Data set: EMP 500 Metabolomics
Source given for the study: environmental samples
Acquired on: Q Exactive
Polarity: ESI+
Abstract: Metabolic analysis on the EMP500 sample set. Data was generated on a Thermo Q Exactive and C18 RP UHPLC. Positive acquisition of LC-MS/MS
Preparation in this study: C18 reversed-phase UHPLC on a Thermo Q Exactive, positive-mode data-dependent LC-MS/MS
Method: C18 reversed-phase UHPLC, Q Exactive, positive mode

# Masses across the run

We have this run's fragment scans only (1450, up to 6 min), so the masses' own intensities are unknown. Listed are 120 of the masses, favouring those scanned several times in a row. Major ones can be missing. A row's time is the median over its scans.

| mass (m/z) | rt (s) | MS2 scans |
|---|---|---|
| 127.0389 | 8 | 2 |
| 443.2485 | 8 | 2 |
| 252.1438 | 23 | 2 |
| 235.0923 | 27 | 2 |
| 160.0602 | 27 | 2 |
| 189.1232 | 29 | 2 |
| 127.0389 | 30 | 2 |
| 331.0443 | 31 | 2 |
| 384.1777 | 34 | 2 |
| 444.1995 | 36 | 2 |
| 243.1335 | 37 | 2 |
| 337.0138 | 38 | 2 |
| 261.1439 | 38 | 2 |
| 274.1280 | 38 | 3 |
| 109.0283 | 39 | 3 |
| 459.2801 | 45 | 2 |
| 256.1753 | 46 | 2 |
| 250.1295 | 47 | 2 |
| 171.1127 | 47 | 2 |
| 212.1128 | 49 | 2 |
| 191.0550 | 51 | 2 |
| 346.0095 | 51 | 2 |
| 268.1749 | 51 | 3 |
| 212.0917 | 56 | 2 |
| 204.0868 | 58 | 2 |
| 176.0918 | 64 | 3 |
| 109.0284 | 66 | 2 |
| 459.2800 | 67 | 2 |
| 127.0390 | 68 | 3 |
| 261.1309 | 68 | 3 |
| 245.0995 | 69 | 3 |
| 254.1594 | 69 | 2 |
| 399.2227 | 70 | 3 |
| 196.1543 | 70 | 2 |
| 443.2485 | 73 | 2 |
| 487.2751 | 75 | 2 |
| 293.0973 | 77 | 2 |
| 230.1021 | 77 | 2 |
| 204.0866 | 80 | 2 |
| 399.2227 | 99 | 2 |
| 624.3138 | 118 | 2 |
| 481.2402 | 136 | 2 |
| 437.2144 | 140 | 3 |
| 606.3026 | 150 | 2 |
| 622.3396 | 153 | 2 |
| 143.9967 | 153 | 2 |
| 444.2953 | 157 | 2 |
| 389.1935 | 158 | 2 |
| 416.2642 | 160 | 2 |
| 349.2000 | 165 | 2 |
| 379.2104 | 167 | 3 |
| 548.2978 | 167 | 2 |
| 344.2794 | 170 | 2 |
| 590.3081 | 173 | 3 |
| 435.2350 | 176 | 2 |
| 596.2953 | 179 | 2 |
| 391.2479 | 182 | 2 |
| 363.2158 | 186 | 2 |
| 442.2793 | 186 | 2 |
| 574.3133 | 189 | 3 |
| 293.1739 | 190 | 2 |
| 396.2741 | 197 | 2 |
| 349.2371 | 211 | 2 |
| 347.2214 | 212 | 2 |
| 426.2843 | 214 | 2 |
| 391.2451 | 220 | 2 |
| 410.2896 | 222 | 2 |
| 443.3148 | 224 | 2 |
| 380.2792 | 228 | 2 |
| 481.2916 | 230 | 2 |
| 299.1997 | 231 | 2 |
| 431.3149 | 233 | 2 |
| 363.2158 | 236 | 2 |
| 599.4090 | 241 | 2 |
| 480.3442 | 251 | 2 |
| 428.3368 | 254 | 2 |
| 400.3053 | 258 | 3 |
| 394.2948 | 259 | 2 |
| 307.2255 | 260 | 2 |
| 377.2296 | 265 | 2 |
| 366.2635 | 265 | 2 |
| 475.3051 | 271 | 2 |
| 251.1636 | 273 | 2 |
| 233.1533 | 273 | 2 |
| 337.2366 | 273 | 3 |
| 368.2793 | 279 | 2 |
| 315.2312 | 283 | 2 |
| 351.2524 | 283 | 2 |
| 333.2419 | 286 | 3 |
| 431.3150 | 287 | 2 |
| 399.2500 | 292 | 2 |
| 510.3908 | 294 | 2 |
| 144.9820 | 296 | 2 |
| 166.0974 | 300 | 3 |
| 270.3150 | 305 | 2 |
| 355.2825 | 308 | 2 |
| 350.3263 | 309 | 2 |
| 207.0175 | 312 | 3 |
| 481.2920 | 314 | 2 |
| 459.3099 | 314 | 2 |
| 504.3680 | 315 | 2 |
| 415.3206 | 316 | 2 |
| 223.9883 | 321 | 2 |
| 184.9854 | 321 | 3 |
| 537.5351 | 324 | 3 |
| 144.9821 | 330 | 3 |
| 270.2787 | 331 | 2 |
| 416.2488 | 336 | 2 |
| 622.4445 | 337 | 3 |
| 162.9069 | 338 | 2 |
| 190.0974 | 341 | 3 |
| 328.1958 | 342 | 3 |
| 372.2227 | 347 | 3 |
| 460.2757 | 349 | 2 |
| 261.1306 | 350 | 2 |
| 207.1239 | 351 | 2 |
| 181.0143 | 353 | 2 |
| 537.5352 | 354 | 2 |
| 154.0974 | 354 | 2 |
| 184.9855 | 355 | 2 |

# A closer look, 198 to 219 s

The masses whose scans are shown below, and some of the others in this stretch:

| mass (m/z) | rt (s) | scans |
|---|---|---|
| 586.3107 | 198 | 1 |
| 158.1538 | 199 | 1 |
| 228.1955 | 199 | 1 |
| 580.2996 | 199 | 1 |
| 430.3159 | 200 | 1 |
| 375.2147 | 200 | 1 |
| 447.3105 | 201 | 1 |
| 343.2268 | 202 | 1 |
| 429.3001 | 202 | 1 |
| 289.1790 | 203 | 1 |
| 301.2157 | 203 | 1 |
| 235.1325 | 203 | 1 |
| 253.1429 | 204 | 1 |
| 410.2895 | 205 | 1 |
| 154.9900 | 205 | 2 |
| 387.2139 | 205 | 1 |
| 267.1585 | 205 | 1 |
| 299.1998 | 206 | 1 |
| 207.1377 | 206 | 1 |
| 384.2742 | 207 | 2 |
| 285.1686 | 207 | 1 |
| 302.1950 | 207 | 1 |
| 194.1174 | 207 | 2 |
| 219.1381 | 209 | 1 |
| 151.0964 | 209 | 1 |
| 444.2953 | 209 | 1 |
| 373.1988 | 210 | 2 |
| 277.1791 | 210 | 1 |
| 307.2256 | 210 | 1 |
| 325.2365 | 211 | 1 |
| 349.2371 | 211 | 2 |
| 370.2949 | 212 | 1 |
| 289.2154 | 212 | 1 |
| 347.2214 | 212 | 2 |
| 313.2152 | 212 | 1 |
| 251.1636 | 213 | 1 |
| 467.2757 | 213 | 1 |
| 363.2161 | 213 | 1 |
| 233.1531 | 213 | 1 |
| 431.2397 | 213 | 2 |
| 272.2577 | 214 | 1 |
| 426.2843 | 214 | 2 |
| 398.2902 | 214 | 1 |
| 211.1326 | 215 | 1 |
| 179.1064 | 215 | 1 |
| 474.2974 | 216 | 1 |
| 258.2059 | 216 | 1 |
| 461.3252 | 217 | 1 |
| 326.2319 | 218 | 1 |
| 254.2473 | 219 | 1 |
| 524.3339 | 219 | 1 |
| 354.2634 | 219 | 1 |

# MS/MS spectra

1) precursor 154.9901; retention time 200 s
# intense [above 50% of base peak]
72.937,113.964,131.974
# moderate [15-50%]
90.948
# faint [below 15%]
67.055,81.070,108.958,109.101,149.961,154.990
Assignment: Reads as inorganic or metal-containing ion.

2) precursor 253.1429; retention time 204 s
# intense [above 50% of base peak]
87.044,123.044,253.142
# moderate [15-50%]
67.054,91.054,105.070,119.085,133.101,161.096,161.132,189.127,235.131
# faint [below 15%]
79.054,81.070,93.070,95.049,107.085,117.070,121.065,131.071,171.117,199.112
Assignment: The ion is C14H21O4+.
Annotated peaks: 253.142: precursor | 199.112: C14H15O+ (loss of 3 H2O) | 189.127: C13H17O+ (loss of CH2O2 + H2O) | 171.117: C13H15+ | 161.132: C12H17+ (loss of C2H4O4) | 161.096: C11H13O+ (loss of C3H8O3) | 133.101: C10H13+ | 131.071: C6H11O3+ | 123.044: C7H7O2+ | 121.065: C8H9O+ | 119.085: C9H11+ | 117.070: C9H9+ | 107.085: C8H11+ | 105.070: C8H9+ | 95.049: C6H7O+ | 93.070: C7H9+ | 91.054: C7H7+ | 87.044: C4H7O2+ | 81.070: C6H9+ | 79.054: C6H7+ | 67.054: C5H7+

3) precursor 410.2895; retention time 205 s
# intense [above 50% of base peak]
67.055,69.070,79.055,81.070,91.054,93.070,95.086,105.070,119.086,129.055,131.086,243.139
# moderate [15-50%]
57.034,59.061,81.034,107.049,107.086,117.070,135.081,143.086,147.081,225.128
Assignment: C23H40NO5+; most likely C23H36O5 as [M+NH4]+. No structure assigned.
Annotated peaks: 225.128: C16H17O+ | 147.081: C10H11O+ | 143.086: C11H11+ | 135.081: C9H11O+ | 131.086: C10H11+ | 129.055: C6H9O3+ | 119.086: C9H11+ | 117.070: C9H9+ | 107.086: C8H11+ | 107.049: C7H7O+ | 105.070: C8H9+ | 95.086: C7H11+ | 93.070: C7H9+ | 91.054: C7H7+ | 81.070: C6H9+ | 81.034: C5H5O+ | 79.055: C6H7+ | 69.070: C5H9+ | 67.055: C5H7+ | 57.034: C3H5O+
Ranked candidates for C23H36O5 [M+NH4]+: 17% Viprostol, C=CC(O)(CC=CC1C(O)CC(=O)C1CC=CCCCC(=O)OC)CCCC | 83% other

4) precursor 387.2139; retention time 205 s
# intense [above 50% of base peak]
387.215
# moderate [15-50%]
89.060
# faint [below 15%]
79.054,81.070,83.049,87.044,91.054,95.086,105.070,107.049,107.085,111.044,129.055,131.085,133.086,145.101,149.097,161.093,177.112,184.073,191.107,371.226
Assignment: Best ion formula, uncertain: C21H32NaO5+.
Annotated peaks: 387.215: precursor | 191.107: C12H15O2+ | 161.093: C9H14NaO+ | 149.097: C10H13O+ | 145.101: C11H13+ | 131.085: C10H11+ | 129.055: C6H9O3+ | 111.044: C6H7O2+ | 107.085: C8H11+ | 107.049: C7H7O+ | 105.070: C8H9+ | 95.086: C7H11+ | 91.054: C7H7+ | 87.044: C4H7O2+ | 83.049: C5H7O+ | 81.070: C6H9+ | 79.054: C6H7+

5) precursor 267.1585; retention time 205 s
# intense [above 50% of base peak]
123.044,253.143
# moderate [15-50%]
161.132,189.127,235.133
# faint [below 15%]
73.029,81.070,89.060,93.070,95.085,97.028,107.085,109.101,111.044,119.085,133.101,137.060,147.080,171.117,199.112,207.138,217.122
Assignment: C15H23O4+; most likely C15H22O4 as [M+H]+. No structure assigned.
Annotated peaks: 253.143: C14H21O4+ (loss of CH2) | 235.133: C14H19O3+ (loss of CH4O) | 217.122: C14H17O2+ | 207.138: C13H19O2+ (loss of C2H4O2) | 199.112: C14H15O+ | 189.127: C13H17O+ (loss of C2H6O3) | 171.117: C13H15+ | 161.132: C12H17+ | 147.080: C10H11O+ | 137.060: C8H9O2+ | 133.101: C10H13+ | 123.044: C7H7O2+ | 119.085: C9H11+ | 111.044: C6H7O2+ | 109.101: C8H13+ | 107.085: C8H11+ | 97.028: C5H5O2+ | 95.085: C7H11+ | 93.070: C7H9+ | 81.070: C6H9+ | 73.029: C3H5O2+

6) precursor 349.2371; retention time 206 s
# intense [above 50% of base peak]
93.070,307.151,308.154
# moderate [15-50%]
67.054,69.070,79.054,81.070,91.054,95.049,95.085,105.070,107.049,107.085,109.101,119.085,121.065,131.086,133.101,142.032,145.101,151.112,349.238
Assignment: The ion is C21H33O4+.
Annotated peaks: 349.238: precursor | 151.112: C10H15O+ | 145.101: C11H13+ | 133.101: C10H13+ | 131.086: C10H11+ | 121.065: C8H9O+ | 119.085: C9H11+ | 109.101: C8H13+ | 107.085: C8H11+ | 107.049: C7H7O+ | 105.070: C8H9+ | 95.085: C7H11+ | 95.049: C6H7O+ | 93.070: C7H9+ | 91.054: C7H7+ | 81.070: C6H9+ | 79.054: C6H7+ | 69.070: C5H9+ | 67.054: C5H7+

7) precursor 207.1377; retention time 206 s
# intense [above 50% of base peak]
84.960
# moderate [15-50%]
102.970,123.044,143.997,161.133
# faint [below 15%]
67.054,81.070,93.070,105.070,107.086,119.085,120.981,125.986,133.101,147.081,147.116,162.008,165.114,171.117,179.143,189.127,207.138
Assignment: Best ion formula, uncertain: C13H19O2+. Some main peaks are unassigned, so the spectrum may be mixed.

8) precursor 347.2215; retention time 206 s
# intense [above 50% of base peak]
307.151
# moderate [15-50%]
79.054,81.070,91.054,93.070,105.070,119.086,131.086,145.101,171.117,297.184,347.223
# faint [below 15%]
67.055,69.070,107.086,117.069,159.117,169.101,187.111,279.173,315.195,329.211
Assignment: The ion is C21H31O4+.
Annotated peaks: 347.223: precursor | 329.211: C21H29O3+ (loss of H2O) | 315.195: C20H27O3+ (loss of CH4O) | 297.184: C20H25O2+ | 187.111: C13H15O+ | 171.117: C13H15+ | 169.101: C13H13+ | 159.117: C12H15+ | 145.101: C11H13+ | 131.086: C10H11+ | 119.086: C9H11+ | 117.069: C9H9+ | 107.086: C8H11+ | 105.070: C8H9+ | 93.070: C7H9+ | 91.054: C7H7+ | 81.070: C6H9+ | 79.054: C6H7+ | 69.070: C5H9+ | 67.055: C5H7+

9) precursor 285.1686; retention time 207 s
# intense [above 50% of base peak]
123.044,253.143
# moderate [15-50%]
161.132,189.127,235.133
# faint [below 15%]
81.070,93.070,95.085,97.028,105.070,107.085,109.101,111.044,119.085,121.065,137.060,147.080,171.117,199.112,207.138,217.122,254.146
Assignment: C15H25O5+; most likely C15H24O5 as [M+H]+. No structure assigned.
Annotated peaks: 253.143: C14H21O4+ (loss of CH4O) | 235.133: C14H19O3+ | 217.122: C14H17O2+ | 207.138: C13H19O2+ (loss of C2H6O3) | 199.112: C14H15O+ | 189.127: C13H17O+ | 171.117: C13H15+ | 161.132: C12H17+ | 147.080: C10H11O+ | 137.060: C8H9O2+ | 123.044: C7H7O2+ | 121.065: C8H9O+ | 119.085: C9H11+ | 109.101: C8H13+ | 107.085: C8H11+ | 97.028: C5H5O2+

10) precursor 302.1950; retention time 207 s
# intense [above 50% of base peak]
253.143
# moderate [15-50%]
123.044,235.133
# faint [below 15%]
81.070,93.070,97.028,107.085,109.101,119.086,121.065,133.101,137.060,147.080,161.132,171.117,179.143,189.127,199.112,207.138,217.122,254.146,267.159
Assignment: Comes out with scan 9, and the two masses fit one molecule, C15H24O5, as [M+H]+ there and [M+NH4]+ here. So this ion is probably C15H28NO5+.
Annotated peaks: 267.159: C15H23O4+ (loss of H2O + NH3) | 253.143: C14H21O4+ | 235.133: C14H19O3+ | 207.138: C13H19O2+ | 199.112: C14H15O+ | 189.127: C13H17O+ | 171.117: C13H15+ | 161.132: C12H17+ | 147.080: C10H11O+ | 123.044: C7H7O2+ | 107.085: C8H11+

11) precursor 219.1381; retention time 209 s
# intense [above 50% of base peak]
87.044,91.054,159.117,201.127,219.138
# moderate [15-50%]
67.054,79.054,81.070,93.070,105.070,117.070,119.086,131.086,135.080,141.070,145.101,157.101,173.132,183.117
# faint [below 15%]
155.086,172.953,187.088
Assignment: The ion is C14H19O2+.
Annotated peaks: 219.138: precursor | 201.127: C14H17O+ (loss of H2O) | 183.117: C14H15+ (loss of 2 H2O) | 173.132: C13H17+ (loss of CH2O2) | 159.117: C12H15+ (loss of C2H4O2) | 157.101: C12H13+ (loss of C2H6O2) | 155.086: C12H11+ | 145.101: C11H13+ (loss of C3H6O2) | 141.070: C11H9+ | 135.080: C9H11O+ (loss of C5H8O) | 131.086: C10H11+ (loss of C4H8O2) | 119.086: C9H11+ | 117.070: C9H9+ | 105.070: C8H9+ | 93.070: C7H9+ | 91.054: C7H7+ | 87.044: C4H7O2+ | 81.070: C6H9+ | 79.054: C6H7+ | 67.054: C5H7+

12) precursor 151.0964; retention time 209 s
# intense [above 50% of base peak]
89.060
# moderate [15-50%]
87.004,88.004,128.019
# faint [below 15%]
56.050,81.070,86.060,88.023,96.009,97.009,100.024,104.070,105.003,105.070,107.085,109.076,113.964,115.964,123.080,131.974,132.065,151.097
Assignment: Tentatively Triethylene glycol, OCCOCCOCCO (C6H14O4, [M+H]+). Some main peaks are unassigned, so the spectrum may be mixed.

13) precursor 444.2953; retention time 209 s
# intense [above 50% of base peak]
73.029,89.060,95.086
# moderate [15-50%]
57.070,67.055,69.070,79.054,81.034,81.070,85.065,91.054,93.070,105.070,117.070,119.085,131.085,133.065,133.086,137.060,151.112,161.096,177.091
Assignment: Best ion formula, uncertain: C23H42NO7+.
Annotated peaks: 177.091: C11H13O2+ | 161.096: C11H13O+ | 151.112: C10H15O+ | 137.060: C8H9O2+ | 133.086: C6H13O3+ | 133.065: C9H9O+ | 131.085: C10H11+ | 119.085: C9H11+ | 117.070: C9H9+ | 105.070: C8H9+ | 95.086: C7H11+ | 93.070: C7H9+ | 91.054: C7H7+ | 89.060: C4H9O2+ | 85.065: C5H9O+ | 81.070: C6H9+ | 81.034: C5H5O+ | 79.054: C6H7+ | 73.029: C3H5O2+ | 69.070: C5H9+ | 67.055: C5H7+ | 57.070: C4H9+

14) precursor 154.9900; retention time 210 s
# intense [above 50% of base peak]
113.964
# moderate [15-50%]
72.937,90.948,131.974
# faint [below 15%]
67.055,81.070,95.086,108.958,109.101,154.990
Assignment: Reads as inorganic or metal-containing ion.

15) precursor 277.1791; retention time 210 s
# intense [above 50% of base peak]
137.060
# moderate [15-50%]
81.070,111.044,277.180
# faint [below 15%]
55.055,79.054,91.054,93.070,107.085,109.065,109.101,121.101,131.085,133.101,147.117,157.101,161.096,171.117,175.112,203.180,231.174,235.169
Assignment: The ion is C17H25O3+.
Annotated peaks: 277.180: precursor | 235.169: C15H23O2+ (loss of C2H2O) | 231.174: C16H23O+ (loss of CH2O2) | 203.180: C15H23+ (loss of C2H2O3) | 175.112: C12H15O+ | 161.096: C11H13O+ | 157.101: C12H13+ | 147.117: C11H15+ | 137.060: C8H9O2+ | 133.101: C10H13+ | 131.085: C10H11+ | 121.101: C9H13+ | 111.044: C6H7O2+ | 109.065: C7H9O+ | 107.085: C8H11+ | 93.070: C7H9+ | 81.070: C6H9+ | 79.054: C6H7+

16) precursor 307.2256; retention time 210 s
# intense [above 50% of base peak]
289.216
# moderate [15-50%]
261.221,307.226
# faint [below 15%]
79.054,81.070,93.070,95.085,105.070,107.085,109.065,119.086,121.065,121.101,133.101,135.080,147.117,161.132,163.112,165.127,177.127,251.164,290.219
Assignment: The ion is C19H31O3+.
Annotated peaks: 307.226: precursor | 289.216: C19H29O2+ (loss of H2O) | 261.221: C18H29O+ (loss of CH2O2) | 251.164: C15H23O3+ (loss of C4H8) | 177.127: C12H17O+ | 165.127: C11H17O+ | 163.112: C11H15O+ | 161.132: C12H17+ | 147.117: C11H15+ | 135.080: C9H11O+ | 133.101: C10H13+ | 121.101: C9H13+ | 121.065: C8H9O+ | 119.086: C9H11+ | 109.065: C7H9O+ | 107.085: C8H11+ | 105.070: C8H9+ | 95.085: C7H11+ | 93.070: C7H9+ | 81.070: C6H9+ | 79.054: C6H7+

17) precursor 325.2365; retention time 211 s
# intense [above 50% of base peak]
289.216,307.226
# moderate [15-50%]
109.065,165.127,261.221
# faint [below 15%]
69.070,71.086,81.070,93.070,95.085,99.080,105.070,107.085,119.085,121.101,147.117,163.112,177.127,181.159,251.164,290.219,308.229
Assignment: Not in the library, but it fragments like FA 18:2;O offset by +27.9949 = +CO. Formula C19H32O4, [M+H]+. The formula is firmer than the structure.
Annotated peaks: 307.226: C19H31O3+ (loss of H2O) | 289.216: C19H29O2+ (loss of 2 H2O) | 261.221: C18H29O+ (loss of CH2O2 + H2O) | 251.164: C15H23O3+ (loss of C4H10O) | 181.159: C12H21O+ | 177.127: C12H17O+ | 165.127: C11H17O+ | 163.112: C11H15O+ | 147.117: C11H15+ | 121.101: C9H13+ | 119.085: C9H11+ | 109.065: C7H9O+ | 107.085: C8H11+ | 105.070: C8H9+ | 99.080: C6H11O+ | 95.085: C7H11+ | 93.070: C7H9+ | 81.070: C6H9+

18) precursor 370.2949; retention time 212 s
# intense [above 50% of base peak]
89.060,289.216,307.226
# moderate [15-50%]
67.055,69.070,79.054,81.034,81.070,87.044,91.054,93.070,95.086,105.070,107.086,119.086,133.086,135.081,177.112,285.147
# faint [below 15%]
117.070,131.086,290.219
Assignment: C21H40NO4+; most likely C21H36O4 as [M+NH4]+. No structure assigned.
Annotated peaks: 307.226: C19H31O3+ | 289.216: C19H29O2+ | 135.081: C9H11O+ | 131.086: C10H11+ | 119.086: C9H11+ | 117.070: C9H9+ | 107.086: C8H11+ | 105.070: C8H9+ | 95.086: C7H11+ | 93.070: C7H9+ | 91.054: C7H7+ | 87.044: C4H7O2+ | 81.070: C6H9+ | 81.034: C5H5O+ | 79.054: C6H7+ | 69.070: C5H9+ | 67.055: C5H7+

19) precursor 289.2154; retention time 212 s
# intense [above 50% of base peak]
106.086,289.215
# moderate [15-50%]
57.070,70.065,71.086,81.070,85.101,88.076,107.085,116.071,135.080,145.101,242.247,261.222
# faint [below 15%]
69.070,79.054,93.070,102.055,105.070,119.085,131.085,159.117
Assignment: Elutes with scan 17, and the two masses fit one molecule, C19H32O4, as [M+H]+ there and [M+H-2H2O]+ here. From this scan alone: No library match. No formula scored well. Neutral losses: CO to 261.222. By mass alone: 159.117 C12H15+, 145.101 C11H13+, 131.085 C10H11+, 119.085 C9H11+, 107.085 C8H11+, 105.070 C8H9+, 93.070 C7H9+, 88.076 C4H10NO+, 85.101 C6H13+, 81.070 C6H9+, 79.054 C6H7+, 71.086 C5H11+, 70.065 C4H8N+, 69.070 C5H9+, 57.070 C4H9+. Commonly read as 70.065 (proline immonium), though other structures fit.

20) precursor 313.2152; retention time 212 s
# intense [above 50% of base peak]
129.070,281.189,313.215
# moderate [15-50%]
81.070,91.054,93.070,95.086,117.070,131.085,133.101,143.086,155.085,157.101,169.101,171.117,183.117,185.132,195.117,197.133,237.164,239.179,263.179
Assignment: The ion is C21H29O2+.
Annotated peaks: 313.215: precursor | 281.189: C20H25O+ (loss of CH4O) | 263.179: C20H23+ | 239.179: C18H23+ (loss of C3H6O2) | 237.164: C18H21+ (loss of C3H8O2) | 197.133: C15H17+ | 195.117: C15H15+ | 185.132: C14H17+ | 183.117: C14H15+ | 171.117: C13H15+ | 169.101: C13H13+ | 157.101: C12H13+ | 155.085: C12H11+ | 143.086: C11H11+ | 133.101: C10H13+ | 131.085: C10H11+ | 129.070: C10H9+ | 117.070: C9H9+ | 95.086: C7H11+ | 93.070: C7H9+ | 91.054: C7H7+ | 81.070: C6H9+

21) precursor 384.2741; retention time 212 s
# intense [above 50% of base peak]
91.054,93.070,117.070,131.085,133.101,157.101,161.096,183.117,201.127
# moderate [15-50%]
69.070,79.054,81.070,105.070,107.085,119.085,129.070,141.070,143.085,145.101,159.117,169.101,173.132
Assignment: The ion is C21H38NO5+.
Annotated peaks: 201.127: C14H17O+ | 183.117: C14H15+ | 173.132: C13H17+ | 169.101: C13H13+ | 161.096: C11H13O+ | 159.117: C12H15+ | 157.101: C12H13+ | 145.101: C11H13+ | 143.085: C11H11+ | 141.070: C11H9+ | 133.101: C10H13+ | 131.085: C10H11+ | 129.070: C10H9+ | 119.085: C9H11+ | 117.070: C9H9+ | 107.085: C8H11+ | 105.070: C8H9+ | 93.070: C7H9+ | 91.054: C7H7+ | 81.070: C6H9+ | 79.054: C6H7+ | 69.070: C5H9+

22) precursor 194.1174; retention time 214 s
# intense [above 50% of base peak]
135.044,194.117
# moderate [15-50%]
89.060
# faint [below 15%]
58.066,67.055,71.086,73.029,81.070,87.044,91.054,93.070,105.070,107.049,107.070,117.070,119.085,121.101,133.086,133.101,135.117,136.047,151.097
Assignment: The ion is C11H16NO2+.
Annotated peaks: 194.117: precursor | 135.044: C8H7O2+ (loss of C3H9N) | 107.049: C7H7O+ (loss of C4H9NO) | 91.054: C7H7+ | 87.044: C4H7O2+ | 58.066: C3H8N+
Ranked candidates for C11H16NO2 [M]+: 15% (4-carboxyphenyl)methyl-trimethylazanium, C[N+](C)(C)Cc1ccc(C(=O)O)cc1 | 85% other

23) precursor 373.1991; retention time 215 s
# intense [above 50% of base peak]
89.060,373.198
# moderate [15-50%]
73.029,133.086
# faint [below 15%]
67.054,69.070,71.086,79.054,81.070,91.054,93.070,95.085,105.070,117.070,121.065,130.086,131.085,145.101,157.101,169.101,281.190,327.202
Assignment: Best ion formula, uncertain: C20H30NaO5+.
Annotated peaks: 373.198: precursor | 281.190: C20H25O+ | 169.101: C13H13+ | 157.101: C12H13+ | 145.101: C11H13+ | 131.085: C10H11+ | 121.065: C8H9O+ | 117.070: C9H9+ | 105.070: C8H9+ | 95.085: C7H11+ | 93.070: C7H9+ | 91.054: C7H7+ | 81.070: C6H9+ | 79.054: C6H7+ | 73.029: C3H5O2+ | 71.086: C5H11+ | 69.070: C5H9+ | 67.054: C5H7+

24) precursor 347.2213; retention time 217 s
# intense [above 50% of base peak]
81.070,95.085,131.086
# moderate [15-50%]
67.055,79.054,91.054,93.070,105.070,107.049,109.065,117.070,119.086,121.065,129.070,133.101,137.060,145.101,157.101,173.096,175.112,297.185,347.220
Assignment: The ion is C21H31O4+.
Annotated peaks: 347.220: precursor | 297.185: C20H25O2+ | 175.112: C12H15O+ | 173.096: C12H13O+ | 157.101: C12H13+ | 145.101: C11H13+ | 137.060: C8H9O2+ | 133.101: C10H13+ | 131.086: C10H11+ | 129.070: C10H9+ | 121.065: C8H9O+ | 119.086: C9H11+ | 117.070: C9H9+ | 109.065: C7H9O+ | 107.049: C7H7O+ | 105.070: C8H9+ | 95.085: C7H11+ | 93.070: C7H9+ | 91.054: C7H7+ | 81.070: C6H9+ | 79.054: C6H7+ | 67.055: C5H7+

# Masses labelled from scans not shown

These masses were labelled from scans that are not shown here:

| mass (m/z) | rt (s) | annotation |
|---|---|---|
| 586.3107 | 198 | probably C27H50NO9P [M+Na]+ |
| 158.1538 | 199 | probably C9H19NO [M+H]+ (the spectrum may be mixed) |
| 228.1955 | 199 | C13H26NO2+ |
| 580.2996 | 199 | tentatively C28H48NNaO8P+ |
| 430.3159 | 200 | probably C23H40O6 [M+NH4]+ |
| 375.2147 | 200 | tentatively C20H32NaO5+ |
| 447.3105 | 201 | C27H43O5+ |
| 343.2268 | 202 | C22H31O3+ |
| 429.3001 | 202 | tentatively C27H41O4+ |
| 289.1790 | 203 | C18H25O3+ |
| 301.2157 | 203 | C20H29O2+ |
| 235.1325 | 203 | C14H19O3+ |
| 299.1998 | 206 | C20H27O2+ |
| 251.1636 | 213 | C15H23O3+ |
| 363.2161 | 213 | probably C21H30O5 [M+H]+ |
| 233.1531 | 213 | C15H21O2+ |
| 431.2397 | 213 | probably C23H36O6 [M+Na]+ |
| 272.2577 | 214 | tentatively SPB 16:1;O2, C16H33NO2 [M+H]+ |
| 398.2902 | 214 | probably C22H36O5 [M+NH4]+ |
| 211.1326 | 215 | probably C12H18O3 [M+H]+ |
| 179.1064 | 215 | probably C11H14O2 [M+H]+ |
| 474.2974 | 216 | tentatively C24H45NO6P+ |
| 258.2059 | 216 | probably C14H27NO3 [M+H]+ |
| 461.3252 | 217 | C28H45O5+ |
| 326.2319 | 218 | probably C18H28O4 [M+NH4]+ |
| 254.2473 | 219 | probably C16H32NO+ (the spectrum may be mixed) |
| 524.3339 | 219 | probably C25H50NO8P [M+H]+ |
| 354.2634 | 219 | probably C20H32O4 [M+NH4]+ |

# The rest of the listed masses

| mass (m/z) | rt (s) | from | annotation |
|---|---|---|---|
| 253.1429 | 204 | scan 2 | C14H21O4+ |
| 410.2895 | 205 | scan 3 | probably C23H36O5 [M+NH4]+ |
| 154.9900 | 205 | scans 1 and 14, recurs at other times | probably an inorganic or metal-containing ion (perhaps background, or a peak's tail) |
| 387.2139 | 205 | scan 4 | tentatively C21H32NaO5+ |
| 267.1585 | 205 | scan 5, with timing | probably [M+H-H2O]+ of the molecule that gives 285.1686 (C15H24O5) |
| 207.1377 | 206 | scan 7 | tentatively C13H19O2+ (the spectrum may be mixed) |
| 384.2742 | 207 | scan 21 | C21H38NO5+ |
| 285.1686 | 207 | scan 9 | probably C15H24O5 [M+H]+ |
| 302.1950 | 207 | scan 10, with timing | probably [M+NH4]+ of the molecule that gives 285.1686 (C15H24O5) |
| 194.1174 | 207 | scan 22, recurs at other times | C11H16NO2+ (perhaps background, or a peak's tail) |
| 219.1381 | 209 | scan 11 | C14H19O2+ |
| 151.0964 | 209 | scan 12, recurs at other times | tentatively Triethylene glycol, C6H14O4 [M+H]+ (the spectrum may be mixed), usually a lab contaminant (perhaps background, or a peak's tail) |
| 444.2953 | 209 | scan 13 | tentatively C23H42NO7+ |
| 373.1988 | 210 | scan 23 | tentatively C20H30NaO5+ |
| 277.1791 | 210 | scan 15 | C17H25O3+ |
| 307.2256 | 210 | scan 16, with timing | probably [M+H-H2O]+ of the molecule that gives 325.2365 (C19H32O4) |
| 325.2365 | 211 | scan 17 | probably C19H32O4 [M+H]+ |
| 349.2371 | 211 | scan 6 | C21H33O4+ |
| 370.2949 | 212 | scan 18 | probably C21H36O4 [M+NH4]+ |
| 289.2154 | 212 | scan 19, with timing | probably [M+H-2H2O]+ of the molecule that gives 325.2365 (C19H32O4) |
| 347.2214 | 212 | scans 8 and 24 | C21H31O4+ |
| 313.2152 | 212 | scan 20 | C21H29O2+ |
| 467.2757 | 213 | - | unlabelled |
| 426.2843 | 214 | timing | probably [M+NH4]+ of the molecule that gives 431.2397 (C23H36O6) |

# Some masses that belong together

- At 207 s, 3 masses probably come from one molecule, C15H24O5: 285.1686 [M+H]+, 302.1950 [M+NH4]+ and 267.1585 [M+H-H2O]+.
- At 211 s, 3 masses probably come from one molecule, C19H32O4: 325.2365 [M+H]+, 307.2256 [M+H-H2O]+ and 289.2154 [M+H-2H2O]+.
- At 213 s, 2 masses probably come from one molecule, C23H36O6: 431.2397 [M+Na]+ and 426.2843 [M+NH4]+.